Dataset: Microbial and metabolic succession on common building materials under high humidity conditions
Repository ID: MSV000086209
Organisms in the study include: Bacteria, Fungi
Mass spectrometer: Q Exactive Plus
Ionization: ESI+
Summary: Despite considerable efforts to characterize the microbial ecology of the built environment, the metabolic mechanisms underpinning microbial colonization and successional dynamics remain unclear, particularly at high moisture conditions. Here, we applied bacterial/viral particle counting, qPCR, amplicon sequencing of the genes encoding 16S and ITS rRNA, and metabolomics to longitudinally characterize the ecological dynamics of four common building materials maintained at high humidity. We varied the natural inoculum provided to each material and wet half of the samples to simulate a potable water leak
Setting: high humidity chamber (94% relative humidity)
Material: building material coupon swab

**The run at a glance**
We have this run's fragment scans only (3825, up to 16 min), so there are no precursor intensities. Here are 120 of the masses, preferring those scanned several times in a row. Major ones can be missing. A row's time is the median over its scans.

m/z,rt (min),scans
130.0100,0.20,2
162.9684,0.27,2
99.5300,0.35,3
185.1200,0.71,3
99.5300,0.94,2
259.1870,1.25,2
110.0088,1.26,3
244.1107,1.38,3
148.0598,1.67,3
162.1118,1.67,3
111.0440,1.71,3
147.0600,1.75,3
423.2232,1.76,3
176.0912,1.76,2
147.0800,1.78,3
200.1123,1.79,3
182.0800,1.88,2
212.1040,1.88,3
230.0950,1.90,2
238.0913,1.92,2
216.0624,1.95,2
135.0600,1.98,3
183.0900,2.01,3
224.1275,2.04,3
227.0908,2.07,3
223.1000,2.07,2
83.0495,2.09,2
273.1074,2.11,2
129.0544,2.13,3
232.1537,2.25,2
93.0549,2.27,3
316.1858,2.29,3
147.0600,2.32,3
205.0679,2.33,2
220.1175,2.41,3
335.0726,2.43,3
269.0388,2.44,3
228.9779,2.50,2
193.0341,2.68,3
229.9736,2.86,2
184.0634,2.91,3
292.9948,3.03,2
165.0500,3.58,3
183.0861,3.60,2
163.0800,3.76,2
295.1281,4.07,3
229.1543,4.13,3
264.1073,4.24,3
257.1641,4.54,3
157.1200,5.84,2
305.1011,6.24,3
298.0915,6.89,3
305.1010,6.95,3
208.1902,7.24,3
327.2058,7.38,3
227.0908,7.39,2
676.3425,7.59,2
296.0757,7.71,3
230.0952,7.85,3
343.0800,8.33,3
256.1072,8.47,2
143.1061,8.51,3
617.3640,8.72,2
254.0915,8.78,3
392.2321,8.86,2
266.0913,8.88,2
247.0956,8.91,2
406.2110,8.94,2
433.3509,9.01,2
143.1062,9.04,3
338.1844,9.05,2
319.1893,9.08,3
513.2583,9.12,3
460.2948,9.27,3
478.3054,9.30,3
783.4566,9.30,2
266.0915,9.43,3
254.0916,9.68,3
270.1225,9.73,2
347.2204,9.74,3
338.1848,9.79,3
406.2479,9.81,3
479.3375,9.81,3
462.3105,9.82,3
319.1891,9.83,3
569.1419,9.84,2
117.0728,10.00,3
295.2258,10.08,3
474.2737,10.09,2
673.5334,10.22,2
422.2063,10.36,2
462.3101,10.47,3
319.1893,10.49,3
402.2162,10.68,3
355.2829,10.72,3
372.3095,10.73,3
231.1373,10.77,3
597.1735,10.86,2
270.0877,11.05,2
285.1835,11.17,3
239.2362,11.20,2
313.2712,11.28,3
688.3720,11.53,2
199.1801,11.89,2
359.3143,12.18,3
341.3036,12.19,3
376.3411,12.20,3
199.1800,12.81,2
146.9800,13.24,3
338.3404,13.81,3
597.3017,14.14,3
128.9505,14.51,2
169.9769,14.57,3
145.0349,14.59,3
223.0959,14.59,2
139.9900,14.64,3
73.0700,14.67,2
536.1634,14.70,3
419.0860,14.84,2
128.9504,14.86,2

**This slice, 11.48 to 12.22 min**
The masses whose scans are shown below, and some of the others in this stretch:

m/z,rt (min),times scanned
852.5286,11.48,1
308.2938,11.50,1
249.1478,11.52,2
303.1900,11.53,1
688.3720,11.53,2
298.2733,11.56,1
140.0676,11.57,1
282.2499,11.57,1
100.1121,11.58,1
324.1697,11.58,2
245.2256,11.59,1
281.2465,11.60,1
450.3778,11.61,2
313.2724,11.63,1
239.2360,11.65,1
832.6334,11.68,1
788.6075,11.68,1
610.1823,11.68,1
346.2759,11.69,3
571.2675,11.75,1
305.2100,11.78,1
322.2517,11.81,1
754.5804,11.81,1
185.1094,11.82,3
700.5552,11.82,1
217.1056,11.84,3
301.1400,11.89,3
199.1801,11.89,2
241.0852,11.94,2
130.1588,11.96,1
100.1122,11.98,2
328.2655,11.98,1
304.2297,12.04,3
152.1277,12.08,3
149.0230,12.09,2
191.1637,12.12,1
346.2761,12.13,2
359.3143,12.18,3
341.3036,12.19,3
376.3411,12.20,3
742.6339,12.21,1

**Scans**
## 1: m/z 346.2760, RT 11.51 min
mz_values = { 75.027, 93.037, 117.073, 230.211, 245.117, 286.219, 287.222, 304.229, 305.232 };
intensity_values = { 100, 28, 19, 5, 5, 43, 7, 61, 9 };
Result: Losses from the precursor: C3H6 to 304.229. Candidate ion formulas, none certain: C19H40NO2S+, score 0.22. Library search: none.

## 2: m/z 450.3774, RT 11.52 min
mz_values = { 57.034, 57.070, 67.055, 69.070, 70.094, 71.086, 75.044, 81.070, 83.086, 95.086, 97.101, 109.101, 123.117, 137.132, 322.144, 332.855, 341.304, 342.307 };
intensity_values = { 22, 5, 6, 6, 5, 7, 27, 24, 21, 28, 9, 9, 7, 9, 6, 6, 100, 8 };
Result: Tentatively 3-(2,3-Dihydroxypropoxy)-2-hydroxypropyl stearate, CCCCCCCCCCCCCCCCCC(=O)OCC(O)COCC(O)CO or a related isomer (C24H48O6, [M+NH4]+). Class: Glycerolipids.
Candidates for C24H48O6 [M+NH4]+, with the chance of each: 3-(2,3-Dihydroxypropoxy)-2-hydroxypropyl stearate, CCCCCCCCCCCCCCCCCC(=O)OCC(O)COCC(O)CO (0.27); CCCCCCCCCCCCCCCCCC(=O)OC(CO)COCC(O)CO (0.08); CC(C)CCCCCCCCCCCCCCC(=O)OCC(O)COCC(O)CO (0.04); something else (0.61)
Assigned peaks: 341.304 = C21H41O3+; 137.132 = C10H17+; 123.117 = C9H15+; 109.101 = C8H13+; 97.101 = C7H13+; 95.086 = C7H11+; 83.086 = C6H11+; 81.070 = C6H9+; 75.044 = C3H7O2+; 71.086 = C5H11+; 69.070 = C5H9+; 67.055 = C5H7+; 57.070 = C4H9+; 57.034 = C3H5O+

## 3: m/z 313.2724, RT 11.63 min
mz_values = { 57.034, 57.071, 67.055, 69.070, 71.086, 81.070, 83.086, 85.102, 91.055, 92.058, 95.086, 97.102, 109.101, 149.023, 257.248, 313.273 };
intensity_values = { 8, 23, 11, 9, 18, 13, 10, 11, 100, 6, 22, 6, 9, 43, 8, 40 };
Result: A weak lead: MG 16:0, C19H38O4, [M+H-H2O]+.
Assigned peaks: 313.273 = C19H37O3+ (precursor); 257.248 = C16H33O2+; 109.101 = C8H13+; 97.102 = C7H13+; 95.086 = C7H11+; 91.055 = C7H7+; 85.102 = C6H13+; 83.086 = C6H11+; 81.070 = C6H9+; 71.086 = C5H11+; 69.070 = C5H9+; 67.055 = C5H7+; 57.071 = C4H9+; 57.034 = C3H5O+

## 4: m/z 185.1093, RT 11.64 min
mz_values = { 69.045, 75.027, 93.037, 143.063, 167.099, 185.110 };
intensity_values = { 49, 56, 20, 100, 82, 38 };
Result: Losses from the precursor: H2O to 167.099, C3H6 to 143.063. By mass alone: 69.045 C3H5N2+. No formula scored well. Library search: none.

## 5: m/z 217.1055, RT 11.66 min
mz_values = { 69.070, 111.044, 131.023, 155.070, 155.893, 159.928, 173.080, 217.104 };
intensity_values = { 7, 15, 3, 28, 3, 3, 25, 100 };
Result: By mass alone: 111.044 C6H7O2+, 69.070 C5H9+. Candidate ion formulas, none certain: C10H17O5+, score 0.41. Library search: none.

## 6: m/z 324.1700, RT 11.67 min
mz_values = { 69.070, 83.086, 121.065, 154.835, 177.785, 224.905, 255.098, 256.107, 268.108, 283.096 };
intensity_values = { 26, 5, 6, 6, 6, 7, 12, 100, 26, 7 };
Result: [M+H]+ of C19H21N3O2, probably neoechinulin A, C=CC(C)(C)c1[nH]c2ccccc2c1C=C1NC(=O)C(C)NC1=O. Class: Carboxylic acids and derivatives.
Candidates for C19H21N3O2 [M+H]+, with the chance of each: neoechinulin A, C=CC(C)(C)c1[nH]c2ccccc2c1C=C1NC(=O)C(C)NC1=O (0.89); something else (0.11)
Assigned peaks: 268.108 = C15H14N3O2+; 256.107 = C14H14N3O2+ (piece *c1[nH]c2ccccc2c1C=C1NC(=O)C(C)NC1=O); 121.065 = C8H9O+; 83.086 = C6H11+; 69.070 = C5H9+ (piece *C(C)(C)C=C)

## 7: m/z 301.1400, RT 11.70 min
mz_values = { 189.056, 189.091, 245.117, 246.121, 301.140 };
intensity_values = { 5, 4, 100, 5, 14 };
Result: Ion formula probably C16H22NaO4+.
Candidates for C16H22O4 [M+Na]+, with the chance of each: (2-propanoyloxyphenyl) 2-methylhexanoate, CCCCC(C)C(=O)Oc1ccccc1OC(=O)CC (0.14); Dibutyl phthalate, CCCCOC(=O)c1ccccc1C(=O)OCCCC (0.08); (2-propanoyloxyphenyl) 5-methylhexanoate, CCC(=O)Oc1ccccc1OC(=O)CCCC(C)C (0.06); something else (0.72)
Assigned peaks: 301.140 = C16H22NaO4+ (precursor); 245.117 = C15H17O3+; 189.091 = C12H13O2+

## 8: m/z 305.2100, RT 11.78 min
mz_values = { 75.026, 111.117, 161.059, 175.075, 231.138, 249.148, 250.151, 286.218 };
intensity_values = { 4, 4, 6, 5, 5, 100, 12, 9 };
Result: C19H28O3, [M+H]+: Flavoglaucin or an isomer (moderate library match). CCCCCCCc1c(O)cc(CC=C(C)C)c(O)c1C=O Alternative with the same formula: CCCC=CCCc1c(O)cc(CCC(C)C)c(O)c1C=O. Compound class: Prenol lipids.
Assigned peaks: 249.148 = C15H21O3+; 231.138 = C15H19O2+; 175.075 = C11H11O2+; 161.059 = C10H9O2+

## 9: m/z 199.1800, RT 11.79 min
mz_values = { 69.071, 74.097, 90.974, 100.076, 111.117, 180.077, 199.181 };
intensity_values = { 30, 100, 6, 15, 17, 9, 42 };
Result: C11H23N2O+; most likely C11H22N2O as [M+H]+. No structure assigned. Class: Organic carbonic acids and derivatives.
Candidates for C11H22N2O [M+H]+, with the chance of each: 3-cyclohexyl-1,1-diethylurea, CCN(CC)C(=O)NC1CCCCC1 (0.22); something else (0.78)
Assigned peaks: 199.181 = C11H23N2O+ (precursor); 111.117 = C8H15+; 100.076 = C5H10NO+; 74.097 = C4H12N+; 69.071 = C5H9+

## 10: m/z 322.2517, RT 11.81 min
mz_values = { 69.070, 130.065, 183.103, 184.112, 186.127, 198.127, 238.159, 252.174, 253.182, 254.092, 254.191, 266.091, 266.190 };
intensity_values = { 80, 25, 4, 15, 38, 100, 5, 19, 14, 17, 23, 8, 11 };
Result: C23H32N+; most likely C23H31N as [M+H]+. No structure assigned.
Candidates for C23H31N [M+H]+, with the chance of each: C=CC(C)(C)c1cc2cc(CC=C(C)C)cc(CC=C(C)C)c2[nH]1 (0.16); CC(C)=CCCC(C)=CCc1c[nH]c2cc(CC=C(C)C)ccc12 (in silico) (0.04); CC(C)=CCCC(C)=CCc1c[nH]c2ccc(CC=C(C)C)cc12 (in silico) (0.04); something else (0.76)
Assigned peaks: 266.190 = C19H24N+; 254.191 = C18H24N+; 253.182 = C18H23N+•; 252.174 = C18H22N+; 238.159 = C17H20N+; 198.127 = C14H16N+; 186.127 = C13H16N+; 184.112 = C13H14N+; 130.065 = C9H8N+; 69.070 = C5H9+

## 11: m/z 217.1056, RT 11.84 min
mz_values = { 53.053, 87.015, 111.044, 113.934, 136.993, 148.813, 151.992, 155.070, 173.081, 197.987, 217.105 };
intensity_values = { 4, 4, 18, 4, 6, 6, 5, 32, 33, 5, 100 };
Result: By mass alone: 155.070 C8H11O3+, 111.044 C6H7O2+. Candidate ion formulas, none certain: C10H17O5+, score 0.20. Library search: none.

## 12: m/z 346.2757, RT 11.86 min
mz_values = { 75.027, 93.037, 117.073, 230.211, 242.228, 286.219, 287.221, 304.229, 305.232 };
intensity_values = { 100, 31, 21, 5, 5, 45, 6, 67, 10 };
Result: Losses from the precursor: C3H6 to 304.229. Candidate ion formulas, none certain: C19H40NO2S+, score 0.12. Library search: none.

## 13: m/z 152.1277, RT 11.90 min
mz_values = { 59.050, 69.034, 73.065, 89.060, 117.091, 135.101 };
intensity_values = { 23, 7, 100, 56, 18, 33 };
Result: [M+NH4]+ of C6H14O3, probably 2-(2-Ethoxyethoxy)ethanol, CCOCCOCCO. Class: Organooxygen compounds.
Candidates for C6H14O3 [M+NH4]+, with the chance of each: 2-(2-Ethoxyethoxy)ethanol, CCOCCOCCO (0.81); something else (0.19)
Assigned peaks: 135.101 = C6H15O3+; 117.091 = C6H13O2+; 89.060 = C4H9O2+; 73.065 = C4H9O+ (piece *CCOCC); 69.034 = C4H5O+; 59.050 = C3H7O+

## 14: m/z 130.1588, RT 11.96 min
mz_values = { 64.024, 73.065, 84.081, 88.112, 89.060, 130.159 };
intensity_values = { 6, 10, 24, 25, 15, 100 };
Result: Ion formula C8H20N+; adduct and structure open.

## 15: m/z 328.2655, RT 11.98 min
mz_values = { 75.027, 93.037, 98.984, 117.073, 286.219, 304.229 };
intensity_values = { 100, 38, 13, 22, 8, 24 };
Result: Candidate ion formulas, none certain: C19H38NOS+, score 0.41. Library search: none.

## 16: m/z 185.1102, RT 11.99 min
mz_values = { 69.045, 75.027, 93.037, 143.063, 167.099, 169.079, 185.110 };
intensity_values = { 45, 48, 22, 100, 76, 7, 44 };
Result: Losses from the precursor: H2O to 167.099, C3H6 to 143.063. By mass alone: 69.045 C3H5N2+. No formula scored well. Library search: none.

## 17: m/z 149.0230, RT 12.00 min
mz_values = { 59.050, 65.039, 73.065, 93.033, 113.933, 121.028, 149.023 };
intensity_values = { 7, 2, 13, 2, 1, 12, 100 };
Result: Ion formula C8H5O3+; adduct and structure open.

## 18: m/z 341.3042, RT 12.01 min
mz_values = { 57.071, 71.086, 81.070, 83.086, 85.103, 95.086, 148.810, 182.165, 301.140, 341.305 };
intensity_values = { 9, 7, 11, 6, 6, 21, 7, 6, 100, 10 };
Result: Ion formula C21H41O3+; adduct and structure open. Much of the strong signal is not assigned to this ion.

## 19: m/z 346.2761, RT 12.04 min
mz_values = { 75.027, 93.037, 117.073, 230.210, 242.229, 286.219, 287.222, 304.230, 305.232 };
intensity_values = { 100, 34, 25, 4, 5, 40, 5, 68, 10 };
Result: Losses from the precursor: C3H6 to 304.230. Candidate ion formulas, none certain: C19H40NO2S+, score 0.23. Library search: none.

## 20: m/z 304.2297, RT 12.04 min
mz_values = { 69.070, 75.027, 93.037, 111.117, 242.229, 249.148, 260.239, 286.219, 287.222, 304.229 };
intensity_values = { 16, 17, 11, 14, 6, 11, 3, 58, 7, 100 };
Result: By mass alone: 111.117 C8H15+, 69.070 C5H9+. Candidate ion formulas, none certain: C16H34NO2S+, score 0.46. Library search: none.

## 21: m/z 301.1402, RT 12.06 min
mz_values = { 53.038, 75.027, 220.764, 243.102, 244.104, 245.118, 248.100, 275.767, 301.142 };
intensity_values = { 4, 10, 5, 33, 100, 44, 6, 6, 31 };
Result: Ion formula probably C16H22NaO4+. Much of the strong signal is not assigned to this ion.

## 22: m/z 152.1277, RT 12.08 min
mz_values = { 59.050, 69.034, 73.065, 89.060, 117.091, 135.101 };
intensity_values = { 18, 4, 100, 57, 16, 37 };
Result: [M+NH4]+ of C6H14O3, probably 2-(2-Ethoxyethoxy)ethanol, CCOCCOCCO. Class: Organooxygen compounds.
Candidates for C6H14O3 [M+NH4]+, with the chance of each: 2-(2-Ethoxyethoxy)ethanol, CCOCCOCCO (0.81); something else (0.19)
Assigned peaks: 135.101 = C6H15O3+; 117.091 = C6H13O2+; 89.060 = C4H9O2+; 73.065 = C4H9O+ (piece *CCOCC); 69.034 = C4H5O+; 59.050 = C3H7O+

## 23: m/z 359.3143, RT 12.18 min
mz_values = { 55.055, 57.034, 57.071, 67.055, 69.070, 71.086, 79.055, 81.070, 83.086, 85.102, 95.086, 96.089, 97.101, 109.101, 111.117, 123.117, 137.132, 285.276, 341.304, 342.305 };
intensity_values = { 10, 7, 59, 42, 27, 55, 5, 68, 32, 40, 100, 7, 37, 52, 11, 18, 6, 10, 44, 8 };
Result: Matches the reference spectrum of MG 18:0: C21H42O4, ion [M+H]+. Branching and the place of the chain on the backbone are not determined. (monoacylglycerol).
Assigned peaks: 341.304 = C21H41O3+; 137.132 = C10H17+; 123.117 = C9H15+; 111.117 = C8H15+; 109.101 = C8H13+; 97.101 = C7H13+; 95.086 = C7H11+; 85.102 = C6H13+; 83.086 = C6H11+; 81.070 = C6H9+; 71.086 = C5H11+; 69.070 = C5H9+; 67.055 = C5H7+; 57.071 = C4H9+; 57.034 = C3H5O+; 55.055 = C4H7+

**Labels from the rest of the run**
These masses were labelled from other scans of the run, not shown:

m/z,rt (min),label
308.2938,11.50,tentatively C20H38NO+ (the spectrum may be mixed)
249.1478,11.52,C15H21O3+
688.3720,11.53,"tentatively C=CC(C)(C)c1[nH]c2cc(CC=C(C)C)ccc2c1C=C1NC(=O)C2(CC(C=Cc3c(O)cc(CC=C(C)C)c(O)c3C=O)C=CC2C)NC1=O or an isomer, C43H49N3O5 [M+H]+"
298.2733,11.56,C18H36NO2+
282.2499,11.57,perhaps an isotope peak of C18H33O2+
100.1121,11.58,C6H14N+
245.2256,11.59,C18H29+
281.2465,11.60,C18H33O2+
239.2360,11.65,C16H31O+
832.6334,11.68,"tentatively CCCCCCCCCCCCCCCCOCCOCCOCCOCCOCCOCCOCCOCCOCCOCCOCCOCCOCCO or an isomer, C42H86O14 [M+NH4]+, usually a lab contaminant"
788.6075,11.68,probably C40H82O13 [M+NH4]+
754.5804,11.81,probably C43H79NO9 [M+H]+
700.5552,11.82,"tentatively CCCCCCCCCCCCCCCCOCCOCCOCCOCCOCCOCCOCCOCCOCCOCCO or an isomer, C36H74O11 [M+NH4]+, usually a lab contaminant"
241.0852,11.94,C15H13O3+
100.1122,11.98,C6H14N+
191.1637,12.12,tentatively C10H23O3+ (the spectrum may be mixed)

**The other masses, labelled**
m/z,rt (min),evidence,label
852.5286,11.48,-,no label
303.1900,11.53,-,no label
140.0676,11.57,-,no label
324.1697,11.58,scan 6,"likely neoechinulin A, C19H21N3O2 [M+H]+"
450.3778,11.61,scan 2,"tentatively 3-(2,3-Dihydroxypropoxy)-2-hydroxypropyl stearate or an isomer, C24H48O6 [M+NH4]+, usually a lab contaminant"
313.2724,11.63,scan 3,"tentatively MG 16:0, C19H38O4 [M+H-H2O]+"
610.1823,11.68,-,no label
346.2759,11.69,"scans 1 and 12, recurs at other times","no label (perhaps background, or a peak's tail)"
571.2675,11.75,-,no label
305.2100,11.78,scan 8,"tentatively Flavoglaucin or an isomer, C19H28O3 [M+H]+"
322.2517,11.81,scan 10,probably C23H31N [M+H]+
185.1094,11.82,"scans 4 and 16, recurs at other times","no label (perhaps background, or a peak's tail)"
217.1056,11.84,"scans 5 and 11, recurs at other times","no label (perhaps background, or a peak's tail)"
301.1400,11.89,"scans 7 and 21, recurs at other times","tentatively C16H22NaO4+ (perhaps background, or a peak's tail)"
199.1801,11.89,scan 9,probably C11H22N2O [M+H]+
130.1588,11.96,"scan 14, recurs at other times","probably C8H20N+ (perhaps background, or a peak's tail)"
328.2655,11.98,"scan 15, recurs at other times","no label (perhaps background, or a peak's tail)"
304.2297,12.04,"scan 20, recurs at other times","no label (perhaps background, or a peak's tail)"
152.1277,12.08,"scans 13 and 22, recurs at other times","likely 2-(2-Ethoxyethoxy)ethanol, C6H14O3 [M+NH4]+, usually a lab contaminant (perhaps background, or a peak's tail)"
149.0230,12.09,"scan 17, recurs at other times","probably C8H5O3+ (perhaps background, or a peak's tail)"
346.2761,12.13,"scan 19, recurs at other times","no label (perhaps background, or a peak's tail)"
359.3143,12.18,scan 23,"putatively MG 18:0, C21H42O4 [M+H]+"
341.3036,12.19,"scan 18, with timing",probably [M+H-H2O]+ of the molecule that gives 359.3143 (putatively MG 18:0)
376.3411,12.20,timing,probably [M+NH4]+ of the molecule that gives 359.3143 (putatively MG 18:0)
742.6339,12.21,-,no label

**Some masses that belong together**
- At 12.18 min, 3 masses probably come from one molecule, putatively MG 18:0 (C21H42O4): 359.3143 [M+H]+, 376.3411 [M+NH4]+ and 341.3036 [M+H-H2O]+.